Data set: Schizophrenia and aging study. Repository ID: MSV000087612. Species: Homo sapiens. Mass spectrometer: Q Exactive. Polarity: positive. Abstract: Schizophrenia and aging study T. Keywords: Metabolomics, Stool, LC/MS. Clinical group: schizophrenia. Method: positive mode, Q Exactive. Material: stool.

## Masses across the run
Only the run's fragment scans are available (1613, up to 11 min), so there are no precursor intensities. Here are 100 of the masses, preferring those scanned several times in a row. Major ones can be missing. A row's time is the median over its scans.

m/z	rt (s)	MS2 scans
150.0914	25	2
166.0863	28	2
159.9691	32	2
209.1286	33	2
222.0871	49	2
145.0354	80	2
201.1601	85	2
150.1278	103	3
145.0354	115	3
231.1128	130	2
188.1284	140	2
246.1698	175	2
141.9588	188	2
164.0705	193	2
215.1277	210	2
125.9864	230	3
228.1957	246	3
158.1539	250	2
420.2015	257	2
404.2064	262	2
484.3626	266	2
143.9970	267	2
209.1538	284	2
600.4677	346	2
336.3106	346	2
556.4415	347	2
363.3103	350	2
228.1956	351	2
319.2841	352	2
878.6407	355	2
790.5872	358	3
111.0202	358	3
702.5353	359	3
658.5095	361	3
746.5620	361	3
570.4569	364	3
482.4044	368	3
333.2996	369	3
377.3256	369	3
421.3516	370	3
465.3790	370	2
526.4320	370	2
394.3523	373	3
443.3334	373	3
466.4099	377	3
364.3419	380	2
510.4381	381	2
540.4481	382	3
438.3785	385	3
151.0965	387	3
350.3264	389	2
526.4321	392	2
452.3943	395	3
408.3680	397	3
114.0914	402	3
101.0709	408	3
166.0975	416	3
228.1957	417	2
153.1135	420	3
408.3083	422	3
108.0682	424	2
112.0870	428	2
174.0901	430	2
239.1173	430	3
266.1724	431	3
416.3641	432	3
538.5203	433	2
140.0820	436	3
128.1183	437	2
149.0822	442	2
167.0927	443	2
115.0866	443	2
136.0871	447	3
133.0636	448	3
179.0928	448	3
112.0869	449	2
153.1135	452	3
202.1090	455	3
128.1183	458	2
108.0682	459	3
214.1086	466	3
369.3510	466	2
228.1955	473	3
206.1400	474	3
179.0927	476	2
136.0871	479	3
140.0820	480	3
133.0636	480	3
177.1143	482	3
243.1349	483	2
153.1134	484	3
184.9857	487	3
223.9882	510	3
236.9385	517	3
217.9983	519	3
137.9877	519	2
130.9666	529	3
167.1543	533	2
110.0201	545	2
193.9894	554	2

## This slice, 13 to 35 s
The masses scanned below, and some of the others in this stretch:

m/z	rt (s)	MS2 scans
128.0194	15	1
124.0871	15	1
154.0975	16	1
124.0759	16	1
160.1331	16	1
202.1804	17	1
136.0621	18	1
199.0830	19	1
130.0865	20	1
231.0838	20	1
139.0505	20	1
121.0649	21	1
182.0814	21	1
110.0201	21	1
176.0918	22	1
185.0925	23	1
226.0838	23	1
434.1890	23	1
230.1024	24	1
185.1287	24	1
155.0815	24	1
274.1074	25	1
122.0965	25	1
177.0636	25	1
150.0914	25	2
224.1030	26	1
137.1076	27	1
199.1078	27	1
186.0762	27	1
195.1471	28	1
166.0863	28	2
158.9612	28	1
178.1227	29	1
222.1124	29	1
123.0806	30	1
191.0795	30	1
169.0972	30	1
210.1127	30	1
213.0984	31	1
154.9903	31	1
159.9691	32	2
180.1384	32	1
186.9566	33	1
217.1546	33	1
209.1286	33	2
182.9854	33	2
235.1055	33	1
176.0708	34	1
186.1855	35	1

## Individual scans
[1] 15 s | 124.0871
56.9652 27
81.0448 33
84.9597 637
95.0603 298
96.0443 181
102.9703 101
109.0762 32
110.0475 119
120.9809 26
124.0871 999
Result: Best ion formula, uncertain: C6H10N3+.

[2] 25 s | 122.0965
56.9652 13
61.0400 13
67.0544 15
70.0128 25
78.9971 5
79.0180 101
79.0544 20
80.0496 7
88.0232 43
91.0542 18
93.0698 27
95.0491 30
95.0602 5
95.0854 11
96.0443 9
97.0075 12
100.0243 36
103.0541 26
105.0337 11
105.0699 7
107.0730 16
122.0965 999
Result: Composition C8H12N+; not identified further.

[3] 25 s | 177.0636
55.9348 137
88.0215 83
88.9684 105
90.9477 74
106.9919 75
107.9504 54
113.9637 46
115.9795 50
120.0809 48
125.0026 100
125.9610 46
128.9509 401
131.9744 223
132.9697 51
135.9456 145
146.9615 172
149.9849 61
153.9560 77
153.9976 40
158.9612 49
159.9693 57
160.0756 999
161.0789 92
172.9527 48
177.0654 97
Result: Composition C7H10N2NaO2+; not identified further. Another ion of the same compound would help confirm this. Some main peaks are unassigned, so the spectrum may be mixed.

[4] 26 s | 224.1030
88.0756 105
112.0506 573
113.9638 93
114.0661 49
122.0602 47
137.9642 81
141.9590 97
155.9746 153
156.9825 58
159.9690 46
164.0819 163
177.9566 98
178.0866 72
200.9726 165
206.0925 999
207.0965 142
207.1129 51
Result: C10H14N3O3+; most likely C10H13N3O3 as [M+H]+. No structure assigned. This scan alone may not settle the call. Estimated probability 0.76.
Peaks:
  88.0756 C4H10NO+
  112.0506 C4H6N3O+
  114.0661 C4H8N3O+
  122.0602 C7H8NO+
  164.0819 C8H10N3O+ (loss of C2H4O2)
  206.0925 C10H12N3O2+ (loss of H2O)

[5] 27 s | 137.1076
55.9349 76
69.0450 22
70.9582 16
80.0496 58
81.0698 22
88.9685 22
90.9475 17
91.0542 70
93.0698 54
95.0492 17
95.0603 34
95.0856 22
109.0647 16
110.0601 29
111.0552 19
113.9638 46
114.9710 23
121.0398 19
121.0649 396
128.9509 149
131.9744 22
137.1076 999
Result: Best ion formula, uncertain: C8H13N2+. The call may need more than this one scan.

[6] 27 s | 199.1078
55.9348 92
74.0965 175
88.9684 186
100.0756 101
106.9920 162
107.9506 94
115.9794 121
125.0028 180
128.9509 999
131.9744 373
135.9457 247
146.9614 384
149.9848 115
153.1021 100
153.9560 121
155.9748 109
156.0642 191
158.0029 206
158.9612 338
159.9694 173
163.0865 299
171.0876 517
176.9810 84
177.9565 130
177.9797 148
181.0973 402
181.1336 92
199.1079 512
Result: C9H15N2O3+; most likely C9H14N2O3 as [M+H]+. No structure assigned. Some main peaks are unassigned, so the spectrum may be mixed.

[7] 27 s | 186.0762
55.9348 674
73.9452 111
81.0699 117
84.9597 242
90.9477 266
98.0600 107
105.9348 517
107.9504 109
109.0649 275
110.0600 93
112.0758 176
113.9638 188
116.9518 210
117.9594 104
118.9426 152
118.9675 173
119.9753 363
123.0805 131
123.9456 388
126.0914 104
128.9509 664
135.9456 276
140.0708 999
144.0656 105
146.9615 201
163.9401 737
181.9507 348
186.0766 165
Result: Best ion formula, uncertain: C8H12NO4+. This scan alone may not settle the call. Some main peaks are unassigned, so the spectrum may be mixed.

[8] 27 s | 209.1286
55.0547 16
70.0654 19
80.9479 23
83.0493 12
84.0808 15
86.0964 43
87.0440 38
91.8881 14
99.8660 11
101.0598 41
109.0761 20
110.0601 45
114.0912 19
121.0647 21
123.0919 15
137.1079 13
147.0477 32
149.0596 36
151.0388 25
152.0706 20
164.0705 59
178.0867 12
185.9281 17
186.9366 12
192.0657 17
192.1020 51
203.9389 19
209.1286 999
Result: Best ion formula, uncertain: C11H17N2O2+. Estimated probability 0.69.
Peaks:
  55.0547 C4H7+
  70.0654 C4H8N+
  83.0493 C5H7O+
  84.0808 C5H10N+
  86.0964 C5H12N+
  87.0440 C4H7O2+
  101.0598 C5H9O2+
  109.0761 C6H9N2+
  110.0601 C6H8NO+ (loss of C5H9NO)
  114.0912 C6H12NO+ (loss of C5H5NO)
  121.0647 C8H9O+ (loss of C3H8N2O)
  123.0919 C7H11N2+ (loss of C4H6O2)
  137.1079 C8H13N2+ (loss of C3H4O2)
  149.0596 C9H9O2+ (loss of C2H8N2)
  152.0706 C8H10NO2+ (loss of C3H7N)
  164.0705 C9H10NO2+ (loss of C2H7N)
  178.0867 C10H12NO2+ (loss of CH5N)
  192.1020 C11H14NO2+ (loss of NH3)
  209.1286 precursor

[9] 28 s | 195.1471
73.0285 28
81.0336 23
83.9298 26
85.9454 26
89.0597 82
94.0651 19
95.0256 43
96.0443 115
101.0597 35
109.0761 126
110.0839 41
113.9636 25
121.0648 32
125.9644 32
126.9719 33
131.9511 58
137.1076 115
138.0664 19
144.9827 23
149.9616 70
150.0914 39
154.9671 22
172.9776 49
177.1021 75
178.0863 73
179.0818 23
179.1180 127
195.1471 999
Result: Best ion formula, uncertain: C9H20N2NaO+. Another ion of the same compound would help confirm this.

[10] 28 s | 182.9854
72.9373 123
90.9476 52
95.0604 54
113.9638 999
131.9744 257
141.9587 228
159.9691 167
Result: Reads as inorganic or metal-containing ion. Estimated probability 0.80.

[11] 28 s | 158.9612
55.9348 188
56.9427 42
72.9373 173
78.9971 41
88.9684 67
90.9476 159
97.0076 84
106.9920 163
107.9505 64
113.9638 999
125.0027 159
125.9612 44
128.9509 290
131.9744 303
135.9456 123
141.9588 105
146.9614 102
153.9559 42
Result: Reads as inorganic or metal-containing ion. Estimated probability 0.80.

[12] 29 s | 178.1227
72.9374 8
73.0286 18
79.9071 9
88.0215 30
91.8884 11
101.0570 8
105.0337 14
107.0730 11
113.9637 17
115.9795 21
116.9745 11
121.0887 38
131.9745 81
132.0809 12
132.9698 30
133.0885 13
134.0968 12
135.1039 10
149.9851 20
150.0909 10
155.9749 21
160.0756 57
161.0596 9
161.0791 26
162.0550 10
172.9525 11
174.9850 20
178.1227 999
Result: Best ion formula, uncertain: C11H16NO+.

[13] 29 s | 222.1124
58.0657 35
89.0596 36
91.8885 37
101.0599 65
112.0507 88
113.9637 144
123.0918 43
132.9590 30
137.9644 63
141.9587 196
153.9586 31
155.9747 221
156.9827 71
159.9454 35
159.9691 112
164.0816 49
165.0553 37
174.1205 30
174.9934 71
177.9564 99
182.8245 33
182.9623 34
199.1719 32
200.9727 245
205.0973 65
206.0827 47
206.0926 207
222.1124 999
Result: Best ion formula, uncertain: C12H16NO3+.

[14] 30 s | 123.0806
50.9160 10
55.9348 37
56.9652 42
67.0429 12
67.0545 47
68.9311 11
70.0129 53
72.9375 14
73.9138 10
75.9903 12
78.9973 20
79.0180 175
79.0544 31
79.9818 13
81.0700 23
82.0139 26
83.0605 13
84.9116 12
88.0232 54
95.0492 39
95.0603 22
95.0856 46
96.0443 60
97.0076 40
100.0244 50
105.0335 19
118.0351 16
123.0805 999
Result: C8H11O+; most likely C8H10O as [M+H]+. No structure assigned.

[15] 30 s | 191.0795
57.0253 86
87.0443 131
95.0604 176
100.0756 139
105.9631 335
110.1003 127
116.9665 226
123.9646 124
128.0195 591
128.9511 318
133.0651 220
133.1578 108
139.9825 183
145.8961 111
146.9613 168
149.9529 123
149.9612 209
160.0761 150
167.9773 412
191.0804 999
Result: Composition C8H12N2NaO2+; not identified further. Another ion of the same compound would help confirm this.

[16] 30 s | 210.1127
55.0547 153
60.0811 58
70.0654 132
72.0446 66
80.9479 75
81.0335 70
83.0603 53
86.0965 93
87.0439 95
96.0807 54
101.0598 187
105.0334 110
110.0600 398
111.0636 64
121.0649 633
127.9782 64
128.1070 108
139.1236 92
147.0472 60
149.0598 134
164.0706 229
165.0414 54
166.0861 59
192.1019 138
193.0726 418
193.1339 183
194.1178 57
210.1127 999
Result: C11H16NO3+; most likely C11H15NO3 as [M+H]+. No structure assigned. Estimated probability 0.72.
Peaks:
  55.0547 C4H7+
  60.0811 C3H10N+
  70.0654 C4H8N+
  72.0446 C3H6NO+
  81.0335 C5H5O+
  86.0965 C5H12N+
  87.0439 C4H7O2+
  96.0807 C6H10N+
  101.0598 C5H9O2+
  105.0334 C7H5O+
  110.0600 C6H8NO+
  121.0649 C8H9O+ (loss of C3H7NO2)
  128.1070 C7H14NO+ (loss of C4H2O2)
  149.0598 C9H9O2+ (loss of C2H7NO)
  164.0706 C9H10NO2+ (loss of C2H6O)
  166.0861 C9H12NO2+ (loss of C2H4O)
  192.1019 C11H14NO2+ (loss of H2O)
  210.1127 precursor

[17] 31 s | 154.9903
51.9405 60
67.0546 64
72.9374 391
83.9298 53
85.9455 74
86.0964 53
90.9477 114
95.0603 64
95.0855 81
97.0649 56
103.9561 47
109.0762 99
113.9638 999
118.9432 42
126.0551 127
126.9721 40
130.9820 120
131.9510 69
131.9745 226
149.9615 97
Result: Reads as inorganic or metal-containing ion. Estimated probability 0.80.

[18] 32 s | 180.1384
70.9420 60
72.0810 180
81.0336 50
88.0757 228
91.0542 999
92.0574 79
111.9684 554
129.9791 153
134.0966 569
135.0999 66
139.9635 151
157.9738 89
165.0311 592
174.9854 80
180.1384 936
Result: Best ion formula, uncertain: C11H18NO+. Estimated probability 0.66. Likely class: Benzene and substituted derivatives.
Peaks:
  72.0810 C4H10N+
  81.0336 C5H5O+ (loss of C6H13N)
  88.0757 C4H10NO+ (loss of C7H8)
  91.0542 C7H7+ (loss of C4H11NO)
  134.0966 C9H12N+ (loss of C2H6O)
  180.1384 precursor

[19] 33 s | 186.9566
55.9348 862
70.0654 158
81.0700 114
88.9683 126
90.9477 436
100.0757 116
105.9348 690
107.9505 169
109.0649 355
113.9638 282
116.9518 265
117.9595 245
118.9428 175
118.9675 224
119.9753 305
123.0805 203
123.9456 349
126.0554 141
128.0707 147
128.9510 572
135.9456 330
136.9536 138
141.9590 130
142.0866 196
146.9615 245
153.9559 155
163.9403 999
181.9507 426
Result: Reads as inorganic or metal-containing ion. Estimated probability 0.80.

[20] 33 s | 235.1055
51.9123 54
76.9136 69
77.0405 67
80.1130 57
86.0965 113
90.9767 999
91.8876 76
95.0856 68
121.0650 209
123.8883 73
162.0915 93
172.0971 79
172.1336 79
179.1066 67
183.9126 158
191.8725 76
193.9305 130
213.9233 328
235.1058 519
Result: Composition C10H16N2NaO3+; not identified further. Another ion of the same compound would help confirm this. Some main peaks are unassigned, so the spectrum may be mixed.

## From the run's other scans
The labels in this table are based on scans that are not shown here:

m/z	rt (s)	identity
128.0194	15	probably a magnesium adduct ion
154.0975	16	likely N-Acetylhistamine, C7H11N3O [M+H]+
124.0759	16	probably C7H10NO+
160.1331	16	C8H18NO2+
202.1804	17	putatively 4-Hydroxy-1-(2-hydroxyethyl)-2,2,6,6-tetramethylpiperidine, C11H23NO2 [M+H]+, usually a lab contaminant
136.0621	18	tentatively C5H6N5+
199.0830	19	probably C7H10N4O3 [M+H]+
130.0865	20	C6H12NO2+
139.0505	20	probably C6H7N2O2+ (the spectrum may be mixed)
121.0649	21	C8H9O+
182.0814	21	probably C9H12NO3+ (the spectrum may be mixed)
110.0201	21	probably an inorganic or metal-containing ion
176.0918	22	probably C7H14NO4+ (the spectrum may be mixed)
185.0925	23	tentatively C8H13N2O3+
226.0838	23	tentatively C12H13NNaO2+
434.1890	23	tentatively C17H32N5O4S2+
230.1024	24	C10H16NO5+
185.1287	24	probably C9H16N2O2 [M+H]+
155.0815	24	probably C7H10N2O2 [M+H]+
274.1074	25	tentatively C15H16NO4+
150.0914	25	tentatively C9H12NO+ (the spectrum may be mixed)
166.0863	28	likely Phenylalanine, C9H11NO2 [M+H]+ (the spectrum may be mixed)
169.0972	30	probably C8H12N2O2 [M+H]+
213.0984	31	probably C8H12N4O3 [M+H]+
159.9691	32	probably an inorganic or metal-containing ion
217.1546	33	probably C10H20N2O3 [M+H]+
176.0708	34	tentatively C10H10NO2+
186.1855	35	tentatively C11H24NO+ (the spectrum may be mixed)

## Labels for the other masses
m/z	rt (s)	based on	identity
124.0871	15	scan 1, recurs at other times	tentatively C6H10N3+ (perhaps background, or a peak's tail)
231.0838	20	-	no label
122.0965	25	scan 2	probably C8H12N+
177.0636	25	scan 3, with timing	probably [M+Na]+ of the molecule that gives 155.0815 (C7H10N2O2)
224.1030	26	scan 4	probably C10H13N3O3 [M+H]+
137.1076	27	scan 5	tentatively C8H13N2+
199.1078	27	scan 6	probably C9H14N2O3 [M+H]+ (the spectrum may be mixed)
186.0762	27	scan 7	tentatively C8H12NO4+ (the spectrum may be mixed)
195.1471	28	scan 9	tentatively C9H20N2NaO+
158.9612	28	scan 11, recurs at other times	probably an inorganic or metal-containing ion (perhaps background, or a peak's tail)
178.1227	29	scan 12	tentatively C11H16NO+
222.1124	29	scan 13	tentatively C12H16NO3+
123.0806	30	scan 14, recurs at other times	probably C8H10O [M+H]+ (perhaps background, or a peak's tail)
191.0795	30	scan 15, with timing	probably [M+Na]+ of the molecule that gives 169.0972 (C8H12N2O2)
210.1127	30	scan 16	probably C11H15NO3 [M+H]+
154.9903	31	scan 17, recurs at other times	probably an inorganic or metal-containing ion (perhaps background, or a peak's tail)
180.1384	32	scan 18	tentatively C11H18NO+
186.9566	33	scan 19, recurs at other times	probably an inorganic or metal-containing ion (perhaps background, or a peak's tail)
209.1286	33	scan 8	tentatively C11H17N2O2+
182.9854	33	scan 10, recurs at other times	probably an inorganic or metal-containing ion (perhaps background, or a peak's tail)
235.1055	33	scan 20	probably C10H16N2NaO3+ (the spectrum may be mixed)

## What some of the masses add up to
- At 24 s, 2 masses probably come from one molecule, C7H10N2O2: 155.0815 [M+H]+ and 177.0636 [M+Na]+.
- At 30 s, 2 masses probably come from one molecule, C8H12N2O2: 169.0972 [M+H]+ and 191.0795 [M+Na]+.